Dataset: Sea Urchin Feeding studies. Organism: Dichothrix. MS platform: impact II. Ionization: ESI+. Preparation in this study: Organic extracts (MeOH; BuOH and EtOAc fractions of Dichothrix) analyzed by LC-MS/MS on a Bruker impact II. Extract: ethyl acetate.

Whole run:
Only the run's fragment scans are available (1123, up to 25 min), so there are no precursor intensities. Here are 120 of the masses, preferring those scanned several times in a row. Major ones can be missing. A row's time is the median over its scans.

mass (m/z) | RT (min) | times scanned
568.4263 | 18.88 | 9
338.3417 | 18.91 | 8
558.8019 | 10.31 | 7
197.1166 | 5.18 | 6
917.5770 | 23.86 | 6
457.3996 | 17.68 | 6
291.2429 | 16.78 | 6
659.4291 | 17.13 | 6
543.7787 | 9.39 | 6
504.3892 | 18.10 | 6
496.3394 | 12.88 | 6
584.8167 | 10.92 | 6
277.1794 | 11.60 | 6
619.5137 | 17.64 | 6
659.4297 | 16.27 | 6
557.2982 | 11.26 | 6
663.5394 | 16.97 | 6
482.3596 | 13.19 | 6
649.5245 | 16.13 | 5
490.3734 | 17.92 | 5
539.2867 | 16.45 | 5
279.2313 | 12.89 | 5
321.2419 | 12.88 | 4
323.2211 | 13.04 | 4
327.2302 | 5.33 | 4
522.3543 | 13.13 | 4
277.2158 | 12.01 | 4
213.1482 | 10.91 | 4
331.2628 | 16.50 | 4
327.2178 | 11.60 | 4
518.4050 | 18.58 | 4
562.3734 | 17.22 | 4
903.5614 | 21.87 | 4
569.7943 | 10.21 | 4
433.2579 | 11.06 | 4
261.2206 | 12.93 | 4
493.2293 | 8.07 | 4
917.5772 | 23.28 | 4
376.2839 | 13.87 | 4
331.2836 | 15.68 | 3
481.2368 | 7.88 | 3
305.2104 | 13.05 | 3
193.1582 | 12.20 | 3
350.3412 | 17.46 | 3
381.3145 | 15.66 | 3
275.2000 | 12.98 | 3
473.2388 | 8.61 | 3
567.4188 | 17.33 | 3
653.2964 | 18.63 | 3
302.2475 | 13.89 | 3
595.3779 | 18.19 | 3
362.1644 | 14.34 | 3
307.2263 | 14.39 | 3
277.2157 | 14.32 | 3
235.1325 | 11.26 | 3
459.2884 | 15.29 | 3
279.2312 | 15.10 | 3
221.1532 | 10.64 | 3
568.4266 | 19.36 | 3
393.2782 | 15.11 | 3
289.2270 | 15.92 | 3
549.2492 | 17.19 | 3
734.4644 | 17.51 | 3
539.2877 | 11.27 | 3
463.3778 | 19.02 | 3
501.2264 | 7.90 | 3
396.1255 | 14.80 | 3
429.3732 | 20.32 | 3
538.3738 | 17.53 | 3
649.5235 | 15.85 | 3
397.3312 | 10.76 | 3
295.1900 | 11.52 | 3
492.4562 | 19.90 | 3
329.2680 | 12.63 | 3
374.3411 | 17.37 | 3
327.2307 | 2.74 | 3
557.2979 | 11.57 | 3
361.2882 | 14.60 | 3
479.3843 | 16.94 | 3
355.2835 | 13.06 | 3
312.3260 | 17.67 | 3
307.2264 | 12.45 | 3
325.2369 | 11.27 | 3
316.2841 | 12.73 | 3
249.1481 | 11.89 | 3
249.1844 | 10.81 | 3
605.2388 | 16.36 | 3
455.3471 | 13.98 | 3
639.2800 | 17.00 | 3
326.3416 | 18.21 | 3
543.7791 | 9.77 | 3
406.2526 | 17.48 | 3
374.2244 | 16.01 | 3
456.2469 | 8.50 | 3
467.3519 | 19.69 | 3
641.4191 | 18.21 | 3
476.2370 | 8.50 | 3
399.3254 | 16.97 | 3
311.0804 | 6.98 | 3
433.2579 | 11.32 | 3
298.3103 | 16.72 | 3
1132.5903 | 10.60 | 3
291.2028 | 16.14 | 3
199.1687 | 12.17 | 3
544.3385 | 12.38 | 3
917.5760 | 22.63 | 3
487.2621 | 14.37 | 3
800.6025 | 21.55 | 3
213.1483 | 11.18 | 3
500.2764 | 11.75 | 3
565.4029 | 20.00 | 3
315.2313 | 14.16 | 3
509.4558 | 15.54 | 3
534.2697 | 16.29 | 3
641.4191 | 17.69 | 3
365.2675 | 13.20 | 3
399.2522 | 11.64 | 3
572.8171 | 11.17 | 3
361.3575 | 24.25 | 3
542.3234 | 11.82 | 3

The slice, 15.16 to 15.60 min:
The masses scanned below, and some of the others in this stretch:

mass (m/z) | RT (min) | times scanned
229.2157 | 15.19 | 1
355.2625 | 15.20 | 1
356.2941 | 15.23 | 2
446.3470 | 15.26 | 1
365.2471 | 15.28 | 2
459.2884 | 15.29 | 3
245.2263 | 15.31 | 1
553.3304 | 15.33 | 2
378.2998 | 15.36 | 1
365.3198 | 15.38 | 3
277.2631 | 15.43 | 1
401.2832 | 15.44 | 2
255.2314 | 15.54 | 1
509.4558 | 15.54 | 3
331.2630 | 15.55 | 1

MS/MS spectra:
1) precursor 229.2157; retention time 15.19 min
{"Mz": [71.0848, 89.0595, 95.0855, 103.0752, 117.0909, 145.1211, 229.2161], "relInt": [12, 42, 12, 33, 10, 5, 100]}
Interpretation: Likely formula C14H28O2 ([M+H]+, ion C14H29O2+). Confidence 0.92.
Fragment ions:
71.0848 C5H11+
95.0855 C7H11+
103.0752 C5H11O2+
117.0909 C6H13O2+
145.1211 C8H17O2+ (loss of C6H12)
229.2161 C14H29O2+ (precursor)
Possible structures for C14H28O2 [M+H]+ (probability):
Ethyl dodecanoate, CCCCCCCCCCCC(=O)OCC, p=0.08
Myristic acid, CCCCCCCCCCCCCC(=O)O, p=0.07
none of these, p=0.85

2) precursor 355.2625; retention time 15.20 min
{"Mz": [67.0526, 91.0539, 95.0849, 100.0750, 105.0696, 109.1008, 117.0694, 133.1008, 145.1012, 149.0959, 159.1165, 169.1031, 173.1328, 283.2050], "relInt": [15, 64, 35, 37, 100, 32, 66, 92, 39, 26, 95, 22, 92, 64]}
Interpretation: Tentative composition C24H35O2+. Confidence 0.85.
Fragment ions:
91.0539 C7H7+
95.0849 C7H11+
105.0696 C8H9+
109.1008 C8H13+
117.0694 C9H9+
133.1008 C10H13+
145.1012 C11H13+
149.0959 C10H13O+
159.1165 C12H15+
173.1328 C13H17+
283.2050 C20H27O+ (loss of C4H8O)

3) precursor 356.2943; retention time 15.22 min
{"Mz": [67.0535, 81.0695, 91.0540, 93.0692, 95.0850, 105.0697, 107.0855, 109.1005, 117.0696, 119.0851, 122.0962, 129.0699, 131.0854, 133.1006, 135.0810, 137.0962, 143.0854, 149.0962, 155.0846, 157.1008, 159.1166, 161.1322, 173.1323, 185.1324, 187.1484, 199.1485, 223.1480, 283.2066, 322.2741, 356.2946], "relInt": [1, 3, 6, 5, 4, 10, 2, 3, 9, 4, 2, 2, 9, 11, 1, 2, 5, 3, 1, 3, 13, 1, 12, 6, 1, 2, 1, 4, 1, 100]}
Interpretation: Likely formula C24H37NO ([M+H]+, ion C24H38NO+). Confidence 0.90.
Fragment ions:
67.0535 C5H7+
81.0695 C6H9+
91.0540 C7H7+
93.0692 C7H9+
95.0850 C7H11+
105.0697 C8H9+
107.0855 C8H11+
109.1005 C8H13+
117.0696 C9H9+
119.0851 C9H11+
122.0962 C8H12N+
129.0699 C10H9+
131.0854 C10H11+
133.1006 C10H13+
135.0810 C9H11O+
137.0962 C9H13O+
143.0854 C11H11+
149.0962 C10H13O+
155.0846 C12H11+
157.1008 C12H13+
159.1166 C12H15+
161.1322 C12H17+
173.1323 C13H17+
185.1324 C14H17+
187.1484 C14H19+
199.1485 C15H19+
356.2946 C24H38NO+ (precursor)

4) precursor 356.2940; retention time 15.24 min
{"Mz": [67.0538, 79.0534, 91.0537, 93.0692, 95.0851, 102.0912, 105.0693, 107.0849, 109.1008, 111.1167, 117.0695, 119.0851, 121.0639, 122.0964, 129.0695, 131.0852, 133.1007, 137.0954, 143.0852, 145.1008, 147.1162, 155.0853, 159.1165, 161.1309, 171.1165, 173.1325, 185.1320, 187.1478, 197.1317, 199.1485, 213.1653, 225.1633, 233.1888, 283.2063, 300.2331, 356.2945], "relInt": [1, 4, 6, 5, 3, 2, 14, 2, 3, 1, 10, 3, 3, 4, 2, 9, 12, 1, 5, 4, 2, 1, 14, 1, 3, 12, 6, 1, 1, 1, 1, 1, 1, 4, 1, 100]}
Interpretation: Likely formula C24H37NO ([M+H]+, ion C24H38NO+). Confidence 0.89. Class: Prenol lipids.
Fragment ions:
67.0538 C5H7+
79.0534 C6H7+
91.0537 C7H7+
93.0692 C7H9+
95.0851 C7H11+
102.0912 C5H12NO+
105.0693 C8H9+
107.0849 C8H11+
109.1008 C8H13+
111.1167 C8H15+
117.0695 C9H9+
119.0851 C9H11+
121.0639 C8H9O+
122.0964 C8H12N+
129.0695 C10H9+
131.0852 C10H11+
133.1007 C10H13+
137.0954 C9H13O+
143.0852 C11H11+
145.1008 C11H13+
147.1162 C11H15+
155.0853 C12H11+
159.1165 C12H15+
171.1165 C13H15+
173.1325 C13H17+
185.1320 C14H17+
187.1478 C14H19+
197.1317 C15H17+
199.1485 C15H19+
225.1633 C17H21+
233.1888 C16H25O+
356.2945 C24H38NO+ (precursor)

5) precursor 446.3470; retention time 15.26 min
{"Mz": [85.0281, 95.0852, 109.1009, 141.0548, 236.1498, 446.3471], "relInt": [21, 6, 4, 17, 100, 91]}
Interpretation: Ion formula C24H48NO6+; adduct and structure open.

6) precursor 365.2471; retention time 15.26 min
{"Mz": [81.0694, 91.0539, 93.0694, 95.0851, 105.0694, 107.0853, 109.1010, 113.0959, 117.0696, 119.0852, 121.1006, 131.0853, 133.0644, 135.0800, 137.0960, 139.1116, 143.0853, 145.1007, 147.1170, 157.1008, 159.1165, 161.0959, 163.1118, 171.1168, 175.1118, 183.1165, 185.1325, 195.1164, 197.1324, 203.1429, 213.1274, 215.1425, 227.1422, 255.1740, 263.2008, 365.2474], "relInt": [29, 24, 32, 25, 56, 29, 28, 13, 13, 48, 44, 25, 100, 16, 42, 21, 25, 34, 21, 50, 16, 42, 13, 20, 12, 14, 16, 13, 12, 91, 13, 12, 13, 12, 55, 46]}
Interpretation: Likely formula C25H32O2 ([M+H]+, ion C25H33O2+). Confidence 0.96. Class: Prenol lipids.
Fragment ions:
81.0694 C6H9+
91.0539 C7H7+
93.0694 C7H9+
95.0851 C7H11+
105.0694 C8H9+
107.0853 C8H11+
109.1010 C8H13+
113.0959 C7H13O+
117.0696 C9H9+
119.0852 C9H11+
121.1006 C9H13+
131.0853 C10H11+
133.0644 C9H9O+
135.0800 C9H11O+
137.0960 C9H13O+
139.1116 C9H15O+
143.0853 C11H11+
145.1007 C11H13+
147.1170 C11H15+
157.1008 C12H13+
159.1165 C12H15+
161.0959 C11H13O+
163.1118 C11H15O+
171.1168 C13H15+
175.1118 C12H15O+
183.1165 C14H15+
185.1325 C14H17+
195.1164 C15H15+
197.1324 C15H17+
203.1429 C14H19O+
213.1274 C15H17O+
215.1425 C15H19O+
227.1422 C16H19O+
255.1740 C18H23O+
263.2008 C17H27O2+
365.2474 C25H33O2+ (precursor)
Possible structures for C25H32O2 [M+H]+ (probability):
CC(C=O)=CC=CC=C(C)C=CC=C(C)C=CC1=C(C)C(=O)CCC1(C)C (in silico), p=0.09
CC(C=CC1=C(O)CCCC1(C)C)=CC=CC(C)=Cc1ccc(O)c(C)c1, p=0.04
none of these, p=0.87

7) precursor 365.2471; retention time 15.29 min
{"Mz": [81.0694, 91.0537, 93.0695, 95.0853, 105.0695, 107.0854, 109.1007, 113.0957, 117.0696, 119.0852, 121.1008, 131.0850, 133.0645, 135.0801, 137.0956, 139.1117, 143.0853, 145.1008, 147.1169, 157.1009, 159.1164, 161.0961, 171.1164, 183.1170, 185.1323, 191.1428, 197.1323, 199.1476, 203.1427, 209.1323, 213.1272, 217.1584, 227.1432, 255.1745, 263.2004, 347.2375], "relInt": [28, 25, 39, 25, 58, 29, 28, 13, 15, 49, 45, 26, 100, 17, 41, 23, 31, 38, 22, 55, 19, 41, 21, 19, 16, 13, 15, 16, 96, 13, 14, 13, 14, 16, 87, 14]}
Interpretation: Likely formula C25H32O2 ([M+H]+, ion C25H33O2+). Confidence 0.96.
Fragment ions:
81.0694 C6H9+
91.0537 C7H7+
93.0695 C7H9+
95.0853 C7H11+
105.0695 C8H9+
107.0854 C8H11+
109.1007 C8H13+
113.0957 C7H13O+
117.0696 C9H9+
119.0852 C9H11+
121.1008 C9H13+
131.0850 C10H11+
133.0645 C9H9O+
135.0801 C9H11O+
137.0956 C9H13O+
139.1117 C9H15O+
143.0853 C11H11+
145.1008 C11H13+
147.1169 C11H15+
157.1009 C12H13+
159.1164 C12H15+
161.0961 C11H13O+
171.1164 C13H15+
183.1170 C14H15+
185.1323 C14H17+
191.1428 C13H19O+
197.1323 C15H17+
199.1476 C15H19+
203.1427 C14H19O+
209.1323 C16H17+
213.1272 C15H17O+
217.1584 C15H21O+
227.1432 C16H19O+
255.1745 C18H23O+
263.2004 C17H27O2+
Possible structures for C25H32O2 [M+H]+ (probability):
CC(C=O)=CC=CC=C(C)C=CC=C(C)C=CC1=C(C)C(=O)CCC1(C)C (in silico), p=0.09
CC(C=CC1=C(O)CCCC1(C)C)=CC=CC(C)=Cc1ccc(O)c(C)c1, p=0.04
none of these, p=0.87

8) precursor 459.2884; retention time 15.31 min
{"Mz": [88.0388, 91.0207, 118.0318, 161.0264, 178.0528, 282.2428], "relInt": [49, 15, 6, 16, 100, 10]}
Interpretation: Formula candidates: C23H43N2O5S+ 0.65. If right, neutral C23H42N2O5S, [M+H]+. If C23H43N2O5S+: fragments: 282.2428 C17H32NO2+, 178.0528 C6H12NO3S+, 161.0264 C6H9O3S+, 118.0318 C4H8NOS+, 91.0207 C3H7OS+, 88.0388 C3H6NO2+.

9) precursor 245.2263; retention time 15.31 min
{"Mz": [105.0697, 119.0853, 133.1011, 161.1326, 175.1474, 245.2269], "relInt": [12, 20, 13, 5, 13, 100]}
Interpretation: Ion formula C18H29+; adduct and structure open. Confidence 0.99.
Fragment ions:
105.0697 C8H9+
119.0853 C9H11+
133.1011 C10H13+
161.1326 C12H17+ (loss of C6H12)
175.1474 C13H19+ (loss of C5H10)
245.2269 C18H29+ (precursor)

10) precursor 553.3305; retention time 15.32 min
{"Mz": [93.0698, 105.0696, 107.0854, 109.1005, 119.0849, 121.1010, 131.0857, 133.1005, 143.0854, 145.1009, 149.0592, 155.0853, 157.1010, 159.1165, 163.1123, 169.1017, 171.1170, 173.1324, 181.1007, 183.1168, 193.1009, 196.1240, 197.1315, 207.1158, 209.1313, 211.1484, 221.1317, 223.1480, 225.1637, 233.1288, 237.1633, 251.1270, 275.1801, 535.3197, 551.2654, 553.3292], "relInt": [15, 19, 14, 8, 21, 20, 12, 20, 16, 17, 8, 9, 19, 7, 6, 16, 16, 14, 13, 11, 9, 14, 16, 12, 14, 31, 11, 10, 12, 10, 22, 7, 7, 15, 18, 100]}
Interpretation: Neutral losses: H2O to 535.3197. Formula candidates: C37H45O4+ 0.82. If C37H45O4+: assigned product ions: 535.3197 C37H43O3+, 251.1270 C14H19O4+, 237.1633 C18H21+, 225.1637 C17H21+, 223.1480 C17H19+, 221.1317 C17H17+, 211.1484 C16H19+, 209.1313 C16H17+, 207.1158 C16H15+, 197.1315 C15H17+, 193.1009 C15H13+, 183.1168 C14H15+, 181.1007 C14H13+, 173.1324 C13H17+, 171.1170 C13H15+, 169.1017 C13H13+, 163.1123 C11H15O+, 159.1165 C12H15+, 157.1010 C12H13+, 155.0853 C12H11+, 149.0592 C9H9O2+, 145.1009 C11H13+, 143.0854 C11H11+, 133.1005 C10H13+, 131.0857 C10H11+, 121.1010 C9H13+, 119.0849 C9H11+, 109.1005 C8H13+, 107.0854 C8H11+, 105.0696 C8H9+, 93.0698 C7H9+.

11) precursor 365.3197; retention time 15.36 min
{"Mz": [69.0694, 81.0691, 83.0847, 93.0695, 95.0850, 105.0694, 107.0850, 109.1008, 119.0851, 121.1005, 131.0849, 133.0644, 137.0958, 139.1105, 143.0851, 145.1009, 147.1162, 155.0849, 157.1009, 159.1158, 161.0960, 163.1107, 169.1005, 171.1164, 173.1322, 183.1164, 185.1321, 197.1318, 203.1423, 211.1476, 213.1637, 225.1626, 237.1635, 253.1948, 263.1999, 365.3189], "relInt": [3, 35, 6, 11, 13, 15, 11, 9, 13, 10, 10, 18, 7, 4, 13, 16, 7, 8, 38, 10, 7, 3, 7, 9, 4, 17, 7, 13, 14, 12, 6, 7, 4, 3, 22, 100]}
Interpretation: Tentative composition C27H41+. Confidence 0.66.
Fragment ions:
69.0694 C5H9+
81.0691 C6H9+
83.0847 C6H11+
93.0695 C7H9+
95.0850 C7H11+
105.0694 C8H9+
107.0850 C8H11+
109.1008 C8H13+
119.0851 C9H11+
121.1005 C9H13+
131.0849 C10H11+
143.0851 C11H11+
145.1009 C11H13+
147.1162 C11H15+
155.0849 C12H11+
157.1009 C12H13+
159.1158 C12H15+
169.1005 C13H13+
171.1164 C13H15+
173.1322 C13H17+
183.1164 C14H15+
185.1321 C14H17+
197.1318 C15H17+
211.1476 C16H19+
213.1637 C16H21+
225.1626 C17H21+
237.1635 C18H21+
253.1948 C19H25+
365.3189 C27H41+ (precursor)
Possible structures for C27H44O2 [M+H-2H2O]+ (probability):
alfacalcidol, C=C1C(=CC=C2CCCC3(C)C2CCC3C(C)CCCC(C)C)CC(O)CC1O, p=0.27
Calcidiol, C=C1CCC(O)CC1=CC=C1CCCC2(C)C1CCC2C(C)CCCC(C)(C)O, p=0.05
none of these, p=0.68

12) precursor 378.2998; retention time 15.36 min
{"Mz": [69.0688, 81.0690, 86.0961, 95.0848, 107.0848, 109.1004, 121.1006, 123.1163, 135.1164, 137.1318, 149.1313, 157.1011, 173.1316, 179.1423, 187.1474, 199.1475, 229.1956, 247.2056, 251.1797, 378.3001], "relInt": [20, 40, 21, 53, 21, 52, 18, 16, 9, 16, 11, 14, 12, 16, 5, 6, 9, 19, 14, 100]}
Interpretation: Ion formula C23H40NO3+; adduct and structure open. Confidence 1.00.
Fragment ions:
69.0688 C5H9+
81.0690 C6H9+
86.0961 C5H12N+
95.0848 C7H11+
107.0848 C8H11+
109.1004 C8H13+
121.1006 C9H13+
123.1163 C9H15+
135.1164 C10H15+
137.1318 C10H17+
149.1313 C11H17+
157.1011 C12H13+
173.1316 C13H17+
179.1423 C12H19O+
187.1474 C14H19+
199.1475 C15H19+
247.2056 C17H27O+
378.3001 C23H40NO3+ (precursor)

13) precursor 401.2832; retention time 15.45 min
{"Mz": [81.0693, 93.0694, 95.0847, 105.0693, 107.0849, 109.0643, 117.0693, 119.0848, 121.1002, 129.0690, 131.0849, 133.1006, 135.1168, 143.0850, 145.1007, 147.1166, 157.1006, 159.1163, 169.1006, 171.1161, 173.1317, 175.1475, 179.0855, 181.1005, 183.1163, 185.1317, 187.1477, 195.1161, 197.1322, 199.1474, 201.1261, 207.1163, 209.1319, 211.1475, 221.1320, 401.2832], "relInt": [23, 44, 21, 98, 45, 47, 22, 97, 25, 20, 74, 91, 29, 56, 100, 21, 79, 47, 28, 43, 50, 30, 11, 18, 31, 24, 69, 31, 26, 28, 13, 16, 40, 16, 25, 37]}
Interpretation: Formula candidates: C29H37O+ 0.90. If C29H37O+: assigned product ions: 221.1320 C17H17+, 211.1475 C16H19+, 209.1319 C16H17+, 207.1163 C16H15+, 201.1261 C14H17O+, 199.1474 C15H19+, 197.1322 C15H17+, 195.1161 C15H15+, 187.1477 C14H19+, 185.1317 C14H17+, 183.1163 C14H15+, 181.1005 C14H13+, 179.0855 C14H11+, 175.1475 C13H19+, 173.1317 C13H17+, 171.1161 C13H15+, 169.1006 C13H13+, 159.1163 C12H15+, 157.1006 C12H13+, 147.1166 C11H15+, 145.1007 C11H13+, 143.0850 C11H11+, 135.1168 C10H15+, 133.1006 C10H13+, 131.0849 C10H11+, 129.0690 C10H9+, 121.1002 C9H13+, 119.0848 C9H11+, 117.0693 C9H9+, 109.0643 C7H9O+, 107.0849 C8H11+, 105.0693 C8H9+, 95.0847 C7H11+, 93.0694 C7H9+, 81.0693 C6H9+.

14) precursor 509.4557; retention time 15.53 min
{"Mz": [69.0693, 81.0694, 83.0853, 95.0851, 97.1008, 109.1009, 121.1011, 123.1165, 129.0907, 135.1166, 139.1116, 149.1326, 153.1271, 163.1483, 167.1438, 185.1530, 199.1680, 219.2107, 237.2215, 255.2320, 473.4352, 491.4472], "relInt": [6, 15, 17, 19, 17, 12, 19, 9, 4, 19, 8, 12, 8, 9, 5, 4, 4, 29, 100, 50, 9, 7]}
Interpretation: Ion formula C32H61O4+; adduct and structure open. Confidence 0.99.
Fragment ions:
69.0693 C5H9+
81.0694 C6H9+
83.0853 C6H11+
95.0851 C7H11+
97.1008 C7H13+
109.1009 C8H13+
121.1011 C9H13+
123.1165 C9H15+
135.1166 C10H15+
139.1116 C9H15O+
149.1326 C11H17+
153.1271 C10H17O+
163.1483 C12H19+
185.1530 C11H21O2+
219.2107 C16H27+
237.2215 C16H29O+
255.2320 C16H31O2+
473.4352 C32H57O2+ (loss of 2 H2O)

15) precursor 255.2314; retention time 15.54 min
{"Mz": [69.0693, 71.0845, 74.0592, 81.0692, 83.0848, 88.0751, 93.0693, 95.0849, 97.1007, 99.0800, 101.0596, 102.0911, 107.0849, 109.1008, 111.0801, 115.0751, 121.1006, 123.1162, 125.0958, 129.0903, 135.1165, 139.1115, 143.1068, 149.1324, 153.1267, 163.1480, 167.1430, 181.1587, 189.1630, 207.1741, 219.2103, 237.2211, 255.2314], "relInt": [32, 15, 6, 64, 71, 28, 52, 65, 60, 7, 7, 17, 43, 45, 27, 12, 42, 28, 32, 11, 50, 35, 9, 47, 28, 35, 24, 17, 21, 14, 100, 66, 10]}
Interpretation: Ion formula C16H31O2+; adduct and structure open. Confidence 1.00.
Fragment ions:
69.0693 C5H9+
71.0845 C5H11+
81.0692 C6H9+
83.0848 C6H11+
93.0693 C7H9+
95.0849 C7H11+
97.1007 C7H13+
99.0800 C6H11O+
101.0596 C5H9O2+
107.0849 C8H11+
109.1008 C8H13+
111.0801 C7H11O+
115.0751 C6H11O2+
121.1006 C9H13+
123.1162 C9H15+
125.0958 C8H13O+
129.0903 C7H13O2+
135.1165 C10H15+
139.1115 C9H15O+
143.1068 C8H15O2+
153.1267 C10H17O+
167.1430 C11H19O+ (loss of C5H12O)
181.1587 C12H21O+ (loss of C4H10O)
189.1630 C14H21+
207.1741 C14H23O+
219.2103 C16H27+ (loss of 2 H2O)
237.2211 C16H29O+ (loss of H2O)
255.2314 C16H31O2+ (precursor)

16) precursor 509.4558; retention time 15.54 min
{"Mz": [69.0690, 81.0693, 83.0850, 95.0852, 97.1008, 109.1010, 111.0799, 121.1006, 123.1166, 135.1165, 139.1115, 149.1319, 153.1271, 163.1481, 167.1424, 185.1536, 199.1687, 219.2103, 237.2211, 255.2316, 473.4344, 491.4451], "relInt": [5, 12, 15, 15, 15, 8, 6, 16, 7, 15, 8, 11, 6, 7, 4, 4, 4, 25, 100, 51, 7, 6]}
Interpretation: Ion formula C32H61O4+; adduct and structure open. Confidence 0.99.
Fragment ions:
69.0690 C5H9+
81.0693 C6H9+
83.0850 C6H11+
95.0852 C7H11+
97.1008 C7H13+
109.1010 C8H13+
111.0799 C7H11O+
121.1006 C9H13+
123.1166 C9H15+
135.1165 C10H15+
139.1115 C9H15O+
149.1319 C11H17+
153.1271 C10H17O+
163.1481 C12H19+
167.1424 C11H19O+
185.1536 C11H21O2+
219.2103 C16H27+
237.2211 C16H29O+
255.2316 C16H31O2+
473.4344 C32H57O2+ (loss of 2 H2O)
491.4451 C32H59O3+ (loss of H2O)

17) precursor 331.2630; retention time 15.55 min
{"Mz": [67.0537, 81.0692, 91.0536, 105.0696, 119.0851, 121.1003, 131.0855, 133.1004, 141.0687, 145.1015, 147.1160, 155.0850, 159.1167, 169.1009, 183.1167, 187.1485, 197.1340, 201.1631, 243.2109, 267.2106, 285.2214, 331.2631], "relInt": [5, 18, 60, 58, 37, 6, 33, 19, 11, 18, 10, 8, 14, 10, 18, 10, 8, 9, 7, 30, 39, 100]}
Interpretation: Ion formula C22H35O2+; adduct and structure open. Confidence 1.00. Class: Fatty Acyls.
Fragment ions:
67.0537 C5H7+
81.0692 C6H9+
91.0536 C7H7+
105.0696 C8H9+
119.0851 C9H11+
121.1003 C9H13+
131.0855 C10H11+
133.1004 C10H13+
141.0687 C11H9+
145.1015 C11H13+
147.1160 C11H15+
155.0850 C12H11+
159.1167 C12H15+
169.1009 C13H13+
187.1485 C14H19+
201.1631 C15H21+
243.2109 C18H27+ (loss of C4H8O2)
267.2106 C20H27+
285.2214 C20H29O+ (loss of C2H6O)
331.2631 C22H35O2+ (precursor)

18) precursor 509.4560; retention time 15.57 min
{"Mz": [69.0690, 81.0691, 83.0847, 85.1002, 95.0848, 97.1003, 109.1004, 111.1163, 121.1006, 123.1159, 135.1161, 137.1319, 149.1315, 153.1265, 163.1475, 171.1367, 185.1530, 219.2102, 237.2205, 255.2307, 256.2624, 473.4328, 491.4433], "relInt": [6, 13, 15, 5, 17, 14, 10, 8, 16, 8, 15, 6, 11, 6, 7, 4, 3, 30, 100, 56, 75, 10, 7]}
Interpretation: Ion formula C32H61O4+; adduct and structure open. Confidence 1.00.
Fragment ions:
69.0690 C5H9+
81.0691 C6H9+
83.0847 C6H11+
85.1002 C6H13+
95.0848 C7H11+
97.1003 C7H13+
109.1004 C8H13+
111.1163 C8H15+
121.1006 C9H13+
123.1159 C9H15+
135.1161 C10H15+
137.1319 C10H17+
149.1315 C11H17+
153.1265 C10H17O+
163.1475 C12H19+
171.1367 C10H19O2+
219.2102 C16H27+
237.2205 C16H29O+
255.2307 C16H31O2+
473.4328 C32H57O2+ (loss of 2 H2O)
491.4433 C32H59O3+ (loss of H2O)

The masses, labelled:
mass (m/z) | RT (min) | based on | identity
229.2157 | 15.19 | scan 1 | probably C14H28O2 [M+H]+
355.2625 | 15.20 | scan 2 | tentatively C24H35O2+
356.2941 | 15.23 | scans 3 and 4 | probably C24H37NO [M+H]+
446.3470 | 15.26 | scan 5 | probably C24H48NO6+
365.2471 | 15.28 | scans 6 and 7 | probably C25H32O2 [M+H]+
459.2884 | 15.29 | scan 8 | not assigned
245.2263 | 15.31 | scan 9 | C18H29+
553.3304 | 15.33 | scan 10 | not assigned
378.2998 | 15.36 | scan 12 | C23H40NO3+
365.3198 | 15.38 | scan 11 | tentatively C27H41+
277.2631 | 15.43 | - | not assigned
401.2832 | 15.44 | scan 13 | not assigned
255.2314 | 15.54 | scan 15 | C16H31O2+
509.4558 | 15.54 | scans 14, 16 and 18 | C32H61O4+
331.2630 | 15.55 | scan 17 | C22H35O2+